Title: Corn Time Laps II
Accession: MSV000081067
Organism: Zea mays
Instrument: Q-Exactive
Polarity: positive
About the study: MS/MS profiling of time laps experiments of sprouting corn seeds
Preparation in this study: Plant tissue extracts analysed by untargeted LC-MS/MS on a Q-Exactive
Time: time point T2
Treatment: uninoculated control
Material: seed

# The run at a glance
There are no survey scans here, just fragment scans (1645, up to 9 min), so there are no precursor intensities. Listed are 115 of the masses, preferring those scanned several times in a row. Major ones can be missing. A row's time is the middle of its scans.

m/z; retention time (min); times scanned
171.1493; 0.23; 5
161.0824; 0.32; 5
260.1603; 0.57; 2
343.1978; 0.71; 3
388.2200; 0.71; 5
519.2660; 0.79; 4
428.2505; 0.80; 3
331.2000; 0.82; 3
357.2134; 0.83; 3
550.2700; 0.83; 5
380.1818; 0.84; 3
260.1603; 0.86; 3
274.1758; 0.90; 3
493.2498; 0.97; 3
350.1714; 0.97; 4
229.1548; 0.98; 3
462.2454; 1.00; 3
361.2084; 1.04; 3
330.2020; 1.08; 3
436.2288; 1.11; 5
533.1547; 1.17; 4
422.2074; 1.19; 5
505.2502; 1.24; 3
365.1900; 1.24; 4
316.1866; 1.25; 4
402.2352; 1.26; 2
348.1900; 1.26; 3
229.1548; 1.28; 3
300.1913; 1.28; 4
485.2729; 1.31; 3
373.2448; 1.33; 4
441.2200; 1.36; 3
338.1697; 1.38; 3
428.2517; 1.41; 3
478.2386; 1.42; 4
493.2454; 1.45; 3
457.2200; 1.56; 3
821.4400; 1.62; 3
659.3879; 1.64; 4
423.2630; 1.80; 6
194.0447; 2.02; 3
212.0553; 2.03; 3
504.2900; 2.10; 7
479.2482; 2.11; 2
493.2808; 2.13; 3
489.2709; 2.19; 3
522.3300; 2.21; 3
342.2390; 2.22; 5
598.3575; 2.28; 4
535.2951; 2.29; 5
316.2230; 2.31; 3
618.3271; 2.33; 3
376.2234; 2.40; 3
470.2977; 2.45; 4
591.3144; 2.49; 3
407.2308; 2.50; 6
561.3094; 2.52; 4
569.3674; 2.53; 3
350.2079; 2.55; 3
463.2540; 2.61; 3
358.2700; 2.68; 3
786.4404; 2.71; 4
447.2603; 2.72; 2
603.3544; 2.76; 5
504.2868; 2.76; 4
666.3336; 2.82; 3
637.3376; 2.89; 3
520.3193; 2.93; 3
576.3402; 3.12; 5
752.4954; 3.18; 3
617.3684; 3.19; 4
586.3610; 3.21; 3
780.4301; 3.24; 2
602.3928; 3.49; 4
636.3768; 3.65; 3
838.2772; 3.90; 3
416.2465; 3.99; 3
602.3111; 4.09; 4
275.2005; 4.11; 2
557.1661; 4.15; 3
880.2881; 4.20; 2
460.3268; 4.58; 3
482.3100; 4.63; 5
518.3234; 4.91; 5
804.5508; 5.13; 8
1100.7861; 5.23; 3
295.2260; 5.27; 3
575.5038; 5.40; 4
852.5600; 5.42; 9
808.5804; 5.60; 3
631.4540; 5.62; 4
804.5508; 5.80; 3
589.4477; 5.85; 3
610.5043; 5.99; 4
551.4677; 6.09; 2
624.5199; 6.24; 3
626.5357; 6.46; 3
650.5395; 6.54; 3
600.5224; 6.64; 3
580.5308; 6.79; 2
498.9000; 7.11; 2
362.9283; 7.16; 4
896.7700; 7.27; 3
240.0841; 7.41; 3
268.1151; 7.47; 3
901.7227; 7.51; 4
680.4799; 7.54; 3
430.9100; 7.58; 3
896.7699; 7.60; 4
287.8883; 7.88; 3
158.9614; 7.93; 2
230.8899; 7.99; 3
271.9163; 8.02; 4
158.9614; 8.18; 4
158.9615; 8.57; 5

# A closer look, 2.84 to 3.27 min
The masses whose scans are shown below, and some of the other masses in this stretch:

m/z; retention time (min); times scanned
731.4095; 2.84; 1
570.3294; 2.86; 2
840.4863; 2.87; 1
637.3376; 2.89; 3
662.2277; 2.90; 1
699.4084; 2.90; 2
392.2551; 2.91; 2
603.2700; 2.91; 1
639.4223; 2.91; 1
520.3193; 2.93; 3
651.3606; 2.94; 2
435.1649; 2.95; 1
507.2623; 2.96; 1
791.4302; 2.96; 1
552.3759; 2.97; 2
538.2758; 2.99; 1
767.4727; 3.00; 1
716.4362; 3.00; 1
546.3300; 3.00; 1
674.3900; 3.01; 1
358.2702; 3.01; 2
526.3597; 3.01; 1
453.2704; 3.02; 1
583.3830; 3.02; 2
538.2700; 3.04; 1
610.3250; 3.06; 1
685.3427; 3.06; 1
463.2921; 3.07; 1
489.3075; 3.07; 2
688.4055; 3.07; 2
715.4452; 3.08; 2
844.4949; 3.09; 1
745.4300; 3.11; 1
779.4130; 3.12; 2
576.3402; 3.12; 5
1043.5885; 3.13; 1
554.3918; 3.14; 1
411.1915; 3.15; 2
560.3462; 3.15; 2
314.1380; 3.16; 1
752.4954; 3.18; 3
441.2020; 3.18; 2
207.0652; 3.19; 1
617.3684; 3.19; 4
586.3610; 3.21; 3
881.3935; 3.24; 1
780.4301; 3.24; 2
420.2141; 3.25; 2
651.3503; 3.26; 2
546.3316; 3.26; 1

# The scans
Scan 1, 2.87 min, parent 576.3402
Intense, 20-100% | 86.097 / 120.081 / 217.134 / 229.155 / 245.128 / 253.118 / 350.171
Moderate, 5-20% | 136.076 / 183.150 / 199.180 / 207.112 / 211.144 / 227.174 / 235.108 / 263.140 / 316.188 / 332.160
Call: Low-mass fragments fit 120.081 C8H10N+, 86.097 C5H12N+. Possible markers: 120.081 (phenylalanine immonium), 86.097 (leucine or isoleucine immonium).

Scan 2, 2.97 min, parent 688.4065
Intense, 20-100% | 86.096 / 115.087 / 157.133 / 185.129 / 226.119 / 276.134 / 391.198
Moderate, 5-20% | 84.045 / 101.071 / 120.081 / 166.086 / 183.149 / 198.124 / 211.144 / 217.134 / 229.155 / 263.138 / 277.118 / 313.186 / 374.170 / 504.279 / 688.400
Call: Low-mass fragments fit 120.081 C8H10N+, 115.087 C5H11N2O+, 101.071 C4H9N2O+, 86.096 C5H12N+, 84.045 C4H6NO+. Possible markers: 86.096 (leucine or isoleucine immonium).

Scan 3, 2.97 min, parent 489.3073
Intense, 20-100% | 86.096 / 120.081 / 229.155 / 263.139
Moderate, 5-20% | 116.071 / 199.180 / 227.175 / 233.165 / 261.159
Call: Tentative composition C26H41N4O5+. Confidence 0.86.
Annotated peaks: 263.139 C14H19N2O3+; 261.159 C15H21N2O2+; 233.165 C14H21N2O+; 229.155 C11H21N2O3+; 227.175 C12H23N2O2+; 199.180 C11H23N2O+; 120.081 C8H10N+; 116.071 C5H10NO2+; 86.096 C5H12N+

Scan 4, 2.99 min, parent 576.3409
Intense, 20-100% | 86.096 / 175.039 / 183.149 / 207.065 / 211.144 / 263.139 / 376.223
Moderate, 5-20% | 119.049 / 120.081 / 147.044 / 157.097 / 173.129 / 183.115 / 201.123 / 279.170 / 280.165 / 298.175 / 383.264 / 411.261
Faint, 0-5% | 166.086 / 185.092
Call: Tentative composition C29H46N5O7+. A better scan would help confirm this. Confidence 0.51.
Annotated peaks: 411.261 C20H35N4O5+ loss of C9H11NO2; 383.264 C19H35N4O4+ loss of C10H11NO3; 376.223 C20H30N3O4+; 298.175 C14H24N3O4+; 280.165 C14H22N3O3+; 279.170 C15H23N2O3+; 263.139 C14H19N2O3+; 211.144 C11H19N2O2+; 207.065 C11H11O4+; 201.123 C9H17N2O3+; 185.092 C8H13N2O3+; 183.149 C10H19N2O+; 175.039 C10H7O3+; 173.129 C8H17N2O2+; 166.086 C9H12NO2+; 157.097 C7H13N2O2+; 147.044 C9H7O2+; 120.081 C8H10N+; 119.049 C8H7O+; 86.096 C5H12N+

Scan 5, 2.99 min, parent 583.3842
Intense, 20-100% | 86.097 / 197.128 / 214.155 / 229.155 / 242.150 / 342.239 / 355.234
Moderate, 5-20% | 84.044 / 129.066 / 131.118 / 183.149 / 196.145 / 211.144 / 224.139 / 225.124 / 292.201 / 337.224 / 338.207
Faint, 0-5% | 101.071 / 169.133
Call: C28H51N6O7+; most likely C28H50N6O7 as [M+H]+. No structure assigned. Confidence 0.89.
Annotated peaks: 355.234 C17H31N4O4+; 342.239 C17H32N3O4+; 338.207 C17H28N3O4+; 292.201 C16H26N3O2+; 242.150 C11H20N3O3+; 229.155 C11H21N2O3+; 225.124 C11H17N2O3+; 224.139 C11H18N3O2+; 214.155 C10H20N3O2+; 211.144 C11H19N2O2+; 197.128 C10H17N2O2+; 196.145 C10H18N3O+; 183.149 C10H19N2O+; 169.133 C9H17N2O+; 131.118 C6H15N2O+; 129.066 C5H9N2O2+; 101.071 C4H9N2O+; 86.097 C5H12N+; 84.044 C4H6NO+

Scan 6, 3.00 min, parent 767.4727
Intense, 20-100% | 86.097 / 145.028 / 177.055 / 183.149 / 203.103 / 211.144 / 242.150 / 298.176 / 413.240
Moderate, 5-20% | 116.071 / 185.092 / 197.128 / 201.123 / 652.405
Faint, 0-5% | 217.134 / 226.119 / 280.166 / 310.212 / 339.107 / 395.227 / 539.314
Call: Low-mass fragments fit 116.071 C5H10NO2+, 86.097 C5H12N+. Possible markers: 86.097 (leucine or isoleucine immonium).

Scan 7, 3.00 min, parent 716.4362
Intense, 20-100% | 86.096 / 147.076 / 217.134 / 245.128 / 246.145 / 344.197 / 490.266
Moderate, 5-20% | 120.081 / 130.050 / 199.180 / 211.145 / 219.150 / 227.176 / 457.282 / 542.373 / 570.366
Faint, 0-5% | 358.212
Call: C36H58N7O8+; most likely C36H57N7O8 as [M+H]+. No structure assigned. Confidence 0.88. Class: Polypeptides.
Annotated peaks: 570.366 C31H48N5O5+ loss of C5H10N2O3; 490.266 C24H36N5O6+; 358.212 C20H28N3O3+; 344.197 C19H26N3O3+; 246.145 C10H20N3O4+; 245.128 C14H17N2O2+; 227.176 C12H23N2O2+; 219.150 C13H19N2O+; 217.134 C13H17N2O+; 211.145 C11H19N2O2+; 199.180 C11H23N2O+; 147.076 C5H11N2O3+; 130.050 C5H8NO3+; 120.081 C8H10N+; 86.096 C5H12N+

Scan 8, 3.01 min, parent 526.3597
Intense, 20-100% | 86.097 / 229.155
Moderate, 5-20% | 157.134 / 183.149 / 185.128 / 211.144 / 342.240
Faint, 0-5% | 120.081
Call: C26H48N5O6+; most likely C26H47N5O6 as [M+H]+. No structure assigned. Confidence 0.99. Class: Polypeptides.
Annotated peaks: 342.240 C17H32N3O4+ loss of C9H16N2O2; 229.155 C11H21N2O3+; 211.144 C11H19N2O2+; 185.128 C9H17N2O2+; 183.149 C10H19N2O+; 157.134 C8H17N2O+; 120.081 C8H10N+; 86.097 C5H12N+

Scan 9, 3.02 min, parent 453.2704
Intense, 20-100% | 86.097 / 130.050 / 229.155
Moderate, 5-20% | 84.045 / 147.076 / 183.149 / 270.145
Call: C22H37N4O6+; most likely C22H36N4O6 as [M+H]+. No structure assigned. Confidence 0.93.
Annotated peaks: 270.145 C12H20N3O4+ loss of C10H17NO2; 229.155 C11H21N2O3+; 183.149 C10H19N2O+; 147.076 C5H11N2O3+; 130.050 C5H8NO3+; 86.097 C5H12N+; 84.045 C4H6NO+

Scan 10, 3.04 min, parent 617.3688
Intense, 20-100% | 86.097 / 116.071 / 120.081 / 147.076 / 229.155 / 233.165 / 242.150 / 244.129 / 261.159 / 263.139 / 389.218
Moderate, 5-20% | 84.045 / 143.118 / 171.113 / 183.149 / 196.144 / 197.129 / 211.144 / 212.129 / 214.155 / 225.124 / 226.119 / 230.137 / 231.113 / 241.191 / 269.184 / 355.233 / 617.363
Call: C31H49N6O7+; most likely C31H48N6O7 as [M+H]+. No structure assigned. Confidence 0.77. Class: Polypeptides. A better scan would help confirm this.
Annotated peaks: 617.363 precursor; 389.218 C20H29N4O4+; 355.233 C17H31N4O4+; 269.184 C12H23N5O2+•; 263.139 C14H19N2O3+; 261.159 C15H21N2O2+; 244.129 C10H18N3O4+; 242.150 C11H20N3O3+; 241.191 C13H25N2O2+; 233.165 C14H21N2O+; 231.113 C13H15N2O2+; 229.155 C11H21N2O3+; 226.119 C10H16N3O3+; 225.124 C11H17N2O3+; 214.155 C10H20N3O2+; 212.129 C11H18NO3+; 211.144 C11H19N2O2+; 197.129 C10H17N2O2+; 196.144 C10H18N3O+; 183.149 C10H19N2O+; 171.113 C8H15N2O2+; 147.076 C5H11N2O3+; 143.118 C7H15N2O+; 120.081 C8H10N+; 116.071 C5H10NO2+; 86.097 C5H12N+; 84.045 C4H6NO+

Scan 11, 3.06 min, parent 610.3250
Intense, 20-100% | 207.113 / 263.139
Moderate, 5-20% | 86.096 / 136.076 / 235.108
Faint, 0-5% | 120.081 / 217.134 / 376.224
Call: C32H44N5O7+; most likely C32H43N5O7 as [M+H]+. No structure assigned. Confidence 0.99.
Annotated peaks: 376.224 C20H30N3O4+; 263.139 C14H19N2O3+; 235.108 C12H15N2O3+; 217.134 C13H17N2O+; 207.113 C11H15N2O2+; 136.076 C8H10NO+; 120.081 C8H10N+; 86.096 C5H12N+

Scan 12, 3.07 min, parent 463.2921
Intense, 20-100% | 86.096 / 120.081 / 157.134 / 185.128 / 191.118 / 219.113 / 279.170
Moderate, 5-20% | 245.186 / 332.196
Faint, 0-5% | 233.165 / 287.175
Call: C24H39N4O5+; most likely C24H38N4O5 as [M+H]+. No structure assigned. Confidence 0.98. Class: Polypeptides.
Annotated peaks: 332.196 C18H26N3O3+ loss of C6H13NO2; 287.175 C17H23N2O2+ loss of C7H16N2O3; 279.170 C15H23N2O3+ loss of C9H16N2O2; 245.186 C12H25N2O3+; 233.165 C14H21N2O+; 219.113 C12H15N2O2+; 191.118 C11H15N2O+; 185.128 C9H17N2O2+; 157.134 C8H17N2O+; 120.081 C8H10N+; 86.096 C5H12N+

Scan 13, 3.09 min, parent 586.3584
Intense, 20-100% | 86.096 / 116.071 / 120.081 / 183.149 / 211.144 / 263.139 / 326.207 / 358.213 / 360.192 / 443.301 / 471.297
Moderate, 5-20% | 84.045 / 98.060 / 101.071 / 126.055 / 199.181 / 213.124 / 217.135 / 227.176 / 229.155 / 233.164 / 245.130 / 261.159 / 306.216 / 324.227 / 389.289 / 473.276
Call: C31H48N5O6+; most likely C31H47N5O6 as [M+H]+. No structure assigned. Confidence 0.97. Class: Polypeptides.
Annotated peaks: 473.276 C25H37N4O5+ loss of C6H11NO; 471.297 C26H39N4O4+ loss of C5H9NO2; 443.301 C25H39N4O3+ loss of C6H9NO3; 389.289 C21H41O6+ loss of C10H7N5; 360.192 C19H26N3O4+; 358.213 C20H28N3O3+; 326.207 C16H28N3O4+; 324.227 C17H30N3O3+; 306.216 C17H28N3O2+; 263.139 C14H19N2O3+; 261.159 C15H21N2O2+; 245.130 C14H17N2O2+; 233.164 C14H21N2O+; 229.155 C11H21N2O3+; 227.176 C12H23N2O2+; 217.135 C13H17N2O+; 213.124 C10H17N2O3+; 211.144 C11H19N2O2+; 199.181 C11H23N2O+; 183.149 C10H19N2O+; 126.055 C6H8NO2+; 120.081 C8H10N+; 116.071 C5H10NO2+; 101.071 C4H9N2O+; 98.060 C5H8NO+; 86.096 C5H12N+; 84.045 C4H6NO+

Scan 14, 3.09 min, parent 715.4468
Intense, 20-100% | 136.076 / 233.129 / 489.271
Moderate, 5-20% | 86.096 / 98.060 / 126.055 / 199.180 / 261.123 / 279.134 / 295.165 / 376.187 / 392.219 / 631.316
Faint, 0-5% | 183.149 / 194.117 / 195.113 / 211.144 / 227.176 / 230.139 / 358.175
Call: Low-mass fragments fit 136.076 C8H10NO+, 98.060 C5H8NO+, 86.096 C5H12N+. Possible markers: 136.076 (tyrosine immonium).

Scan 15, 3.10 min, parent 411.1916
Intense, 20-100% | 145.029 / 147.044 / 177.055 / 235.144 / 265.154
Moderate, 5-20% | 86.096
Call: [M+H]+ of C23H26N2O5, probably COc1cc(C=CC(=O)NCCCCNC(=O)C=Cc2ccc(O)cc2)ccc1O. Confidence 0.72. Class: Cinnamic acids and derivatives.
Annotated peaks: 265.154 C14H21N2O3+ loss of C9H6O2; 235.144 C13H19N2O2+ (piece *NCCCCNC(=O)C=Cc1ccc(O)cc1); 177.055 C10H9O3+ feruloyl acylium; 147.044 C9H7O2+ coumaroyl acylium; 145.029 C9H5O2+; 86.096 C5H12N+
Ranked candidates for C23H26N2O5 [M+H]+: 0.72 COc1cc(C=CC(=O)NCCCCNC(=O)C=Cc2ccc(O)cc2)ccc1O; 0.04 Coumaroyl feruloylputrescine, COc1cc(C=CC(=O)N(CCCCN)C(=O)C=Cc2ccc(O)cc2)ccc1O; 0.24 none of these

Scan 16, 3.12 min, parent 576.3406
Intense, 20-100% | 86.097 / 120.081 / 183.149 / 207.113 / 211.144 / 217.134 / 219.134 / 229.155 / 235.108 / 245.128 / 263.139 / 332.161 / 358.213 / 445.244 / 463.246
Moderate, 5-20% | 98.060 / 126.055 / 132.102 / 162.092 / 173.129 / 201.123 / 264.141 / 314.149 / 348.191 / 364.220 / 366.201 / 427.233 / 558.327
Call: Tentative formulas, best first: C29H46N5O7+, score 0.20. Low-mass fragments fit 173.129 C8H17N2O2+, 120.081 C8H10N+, 86.097 C5H12N+. Possible markers: 120.081 (phenylalanine immonium), 86.097 (leucine or isoleucine immonium).

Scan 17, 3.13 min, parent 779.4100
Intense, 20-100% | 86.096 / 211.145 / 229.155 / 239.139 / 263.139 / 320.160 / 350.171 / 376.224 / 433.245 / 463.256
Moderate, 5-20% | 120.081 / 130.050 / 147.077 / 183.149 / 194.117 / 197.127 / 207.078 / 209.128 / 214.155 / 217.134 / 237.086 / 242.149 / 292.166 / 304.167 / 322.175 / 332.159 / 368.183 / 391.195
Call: Low-mass fragments fit 147.077 C5H11N2O3+, 130.050 C5H8NO3+, 120.081 C8H10N+, 86.096 C5H12N+. Possible markers: 86.096 (leucine or isoleucine immonium).

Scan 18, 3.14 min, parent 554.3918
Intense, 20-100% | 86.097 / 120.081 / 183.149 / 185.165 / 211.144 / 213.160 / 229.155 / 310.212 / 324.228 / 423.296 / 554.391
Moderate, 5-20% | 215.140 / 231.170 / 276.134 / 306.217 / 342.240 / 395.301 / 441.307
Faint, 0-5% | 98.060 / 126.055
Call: C28H52N5O6+; most likely C28H51N5O6 as [M+H]+. No structure assigned. Confidence 0.95. Class: Polypeptides.
Annotated peaks: 554.391 precursor; 441.307 C22H41N4O5+ loss of C6H11NO; 423.296 C22H39N4O4+ loss of C6H13NO2; 395.301 C21H39N4O3+ loss of C7H13NO3; 342.240 C17H32N3O4+; 324.228 C17H30N3O3+; 310.212 C16H28N3O3+; 306.217 C17H28N3O2+; 276.134 C14H18N3O3+; 231.170 C11H23N2O3+; 229.155 C11H21N2O3+; 215.140 C10H19N2O3+; 213.160 C11H21N2O2+; 211.144 C11H19N2O2+; 185.165 C10H21N2O+; 183.149 C10H19N2O+; 126.055 C6H8NO2+; 120.081 C8H10N+; 98.060 C5H8NO+; 86.097 C5H12N+

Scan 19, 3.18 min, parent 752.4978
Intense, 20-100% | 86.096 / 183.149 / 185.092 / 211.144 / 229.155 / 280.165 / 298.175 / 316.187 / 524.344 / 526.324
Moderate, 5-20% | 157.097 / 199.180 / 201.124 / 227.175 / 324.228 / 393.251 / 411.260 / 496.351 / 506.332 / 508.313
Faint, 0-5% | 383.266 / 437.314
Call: Low-mass fragments fit 157.097 C7H13N2O2+, 86.096 C5H12N+. Possible markers: 86.096 (leucine or isoleucine immonium).

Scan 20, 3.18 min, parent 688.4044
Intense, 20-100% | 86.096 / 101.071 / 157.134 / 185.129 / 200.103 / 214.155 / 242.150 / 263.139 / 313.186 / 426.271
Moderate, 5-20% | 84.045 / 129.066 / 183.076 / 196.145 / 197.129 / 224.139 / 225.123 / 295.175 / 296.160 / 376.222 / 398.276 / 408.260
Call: Low-mass fragments fit 157.134 C8H17N2O+, 129.066 C5H9N2O2+, 101.071 C4H9N2O+, 86.096 C5H12N+, 84.045 C4H6NO+. Possible markers: 86.096 (leucine or isoleucine immonium), 84.045 (glutamate or glutamine fragment).

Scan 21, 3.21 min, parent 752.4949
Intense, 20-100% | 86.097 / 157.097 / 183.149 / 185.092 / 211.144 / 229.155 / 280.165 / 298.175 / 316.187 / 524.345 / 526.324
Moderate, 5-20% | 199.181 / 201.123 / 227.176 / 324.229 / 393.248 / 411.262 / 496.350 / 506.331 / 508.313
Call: Low-mass fragments fit 157.097 C7H13N2O2+, 86.097 C5H12N+. Possible markers: 86.097 (leucine or isoleucine immonium).

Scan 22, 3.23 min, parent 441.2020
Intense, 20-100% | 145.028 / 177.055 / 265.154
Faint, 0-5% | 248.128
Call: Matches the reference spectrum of Diferuloyl putrescine. Formula C24H28N2O6, ion [M+H]+, structure COc1cc(C=CC(=O)NCCCCNC(=O)C=Cc2ccc(O)c(OC)c2)ccc1O. Belongs to Phenols.
Annotated peaks: 265.154 C14H21N2O3+ (piece *NCCCCNC(=O)C=Cc1ccc(O)c(OC)c1); 248.128 C14H18NO3+ (piece *CCCCNC(=O)C=Cc1ccc(O)c(OC)c1); 177.055 C10H9O3+ feruloyl acylium; 145.028 C9H5O2+

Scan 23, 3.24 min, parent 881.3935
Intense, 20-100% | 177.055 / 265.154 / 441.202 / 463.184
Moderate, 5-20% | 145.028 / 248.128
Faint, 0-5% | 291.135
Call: Appears at about the same time as scan 22, and together they fit one molecule, C24H28N2O6, as [M+H]+ there and [2M+H]+ here. That would make the ion C48H57N4O12+.
Annotated peaks: 441.202 C24H29N2O6+; 291.135 C15H19N2O4+; 265.154 C14H21N2O3+; 248.128 C14H18NO3+; 177.055 C10H9O3+; 145.028 C9H5O2+

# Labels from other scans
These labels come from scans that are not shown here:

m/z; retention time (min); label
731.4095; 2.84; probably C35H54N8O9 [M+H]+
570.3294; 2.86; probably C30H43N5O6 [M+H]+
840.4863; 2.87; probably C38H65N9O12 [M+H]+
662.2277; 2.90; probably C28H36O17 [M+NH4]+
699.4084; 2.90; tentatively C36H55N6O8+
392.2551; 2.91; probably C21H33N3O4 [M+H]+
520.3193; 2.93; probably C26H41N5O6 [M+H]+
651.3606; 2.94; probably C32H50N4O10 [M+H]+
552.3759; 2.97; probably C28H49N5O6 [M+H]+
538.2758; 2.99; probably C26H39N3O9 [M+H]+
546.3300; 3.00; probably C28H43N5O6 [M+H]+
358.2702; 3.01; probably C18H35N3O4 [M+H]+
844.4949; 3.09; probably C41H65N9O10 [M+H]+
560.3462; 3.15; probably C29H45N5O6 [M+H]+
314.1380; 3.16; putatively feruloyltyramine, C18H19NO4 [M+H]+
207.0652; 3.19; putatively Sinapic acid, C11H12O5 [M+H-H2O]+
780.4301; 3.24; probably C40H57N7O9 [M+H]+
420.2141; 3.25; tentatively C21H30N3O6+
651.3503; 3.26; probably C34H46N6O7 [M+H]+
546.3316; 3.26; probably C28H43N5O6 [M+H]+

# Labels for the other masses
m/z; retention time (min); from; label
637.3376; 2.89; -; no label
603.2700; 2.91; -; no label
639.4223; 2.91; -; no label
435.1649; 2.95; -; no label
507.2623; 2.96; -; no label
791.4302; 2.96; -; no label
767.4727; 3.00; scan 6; no label
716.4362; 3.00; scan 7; probably C36H57N7O8 [M+H]+
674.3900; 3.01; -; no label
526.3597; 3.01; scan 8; probably C26H47N5O6 [M+H]+
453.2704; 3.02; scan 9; probably C22H36N4O6 [M+H]+
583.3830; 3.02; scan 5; probably C28H50N6O7 [M+H]+
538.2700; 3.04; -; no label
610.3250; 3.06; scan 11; probably C32H43N5O7 [M+H]+
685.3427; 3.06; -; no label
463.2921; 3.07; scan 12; probably C24H38N4O5 [M+H]+
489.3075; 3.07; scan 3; tentatively C26H41N4O5+
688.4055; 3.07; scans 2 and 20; no label
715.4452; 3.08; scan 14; no label
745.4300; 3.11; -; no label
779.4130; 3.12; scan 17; no label
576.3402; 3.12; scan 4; tentatively C29H46N5O7+
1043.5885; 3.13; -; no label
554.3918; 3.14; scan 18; probably C28H51N5O6 [M+H]+
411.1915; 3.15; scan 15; likely COc1cc(C=CC(=O)NCCCCNC(=O)C=Cc2ccc(O)cc2)ccc1O, C23H26N2O5 [M+H]+
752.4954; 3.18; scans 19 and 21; no label
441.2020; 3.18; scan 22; putatively Diferuloyl putrescine, C24H28N2O6 [M+H]+
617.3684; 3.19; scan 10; probably C31H48N6O7 [M+H]+
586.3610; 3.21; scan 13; probably C31H47N5O6 [M+H]+
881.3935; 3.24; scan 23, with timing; probably [2M+H]+ of the molecule that gives 441.2020 (putatively Diferuloyl putrescine)

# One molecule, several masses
- At 3.18 min, 2 masses probably come from one molecule, putatively Diferuloyl putrescine (C24H28N2O6): 441.2020 [M+H]+ and 881.3935 [2M+H]+.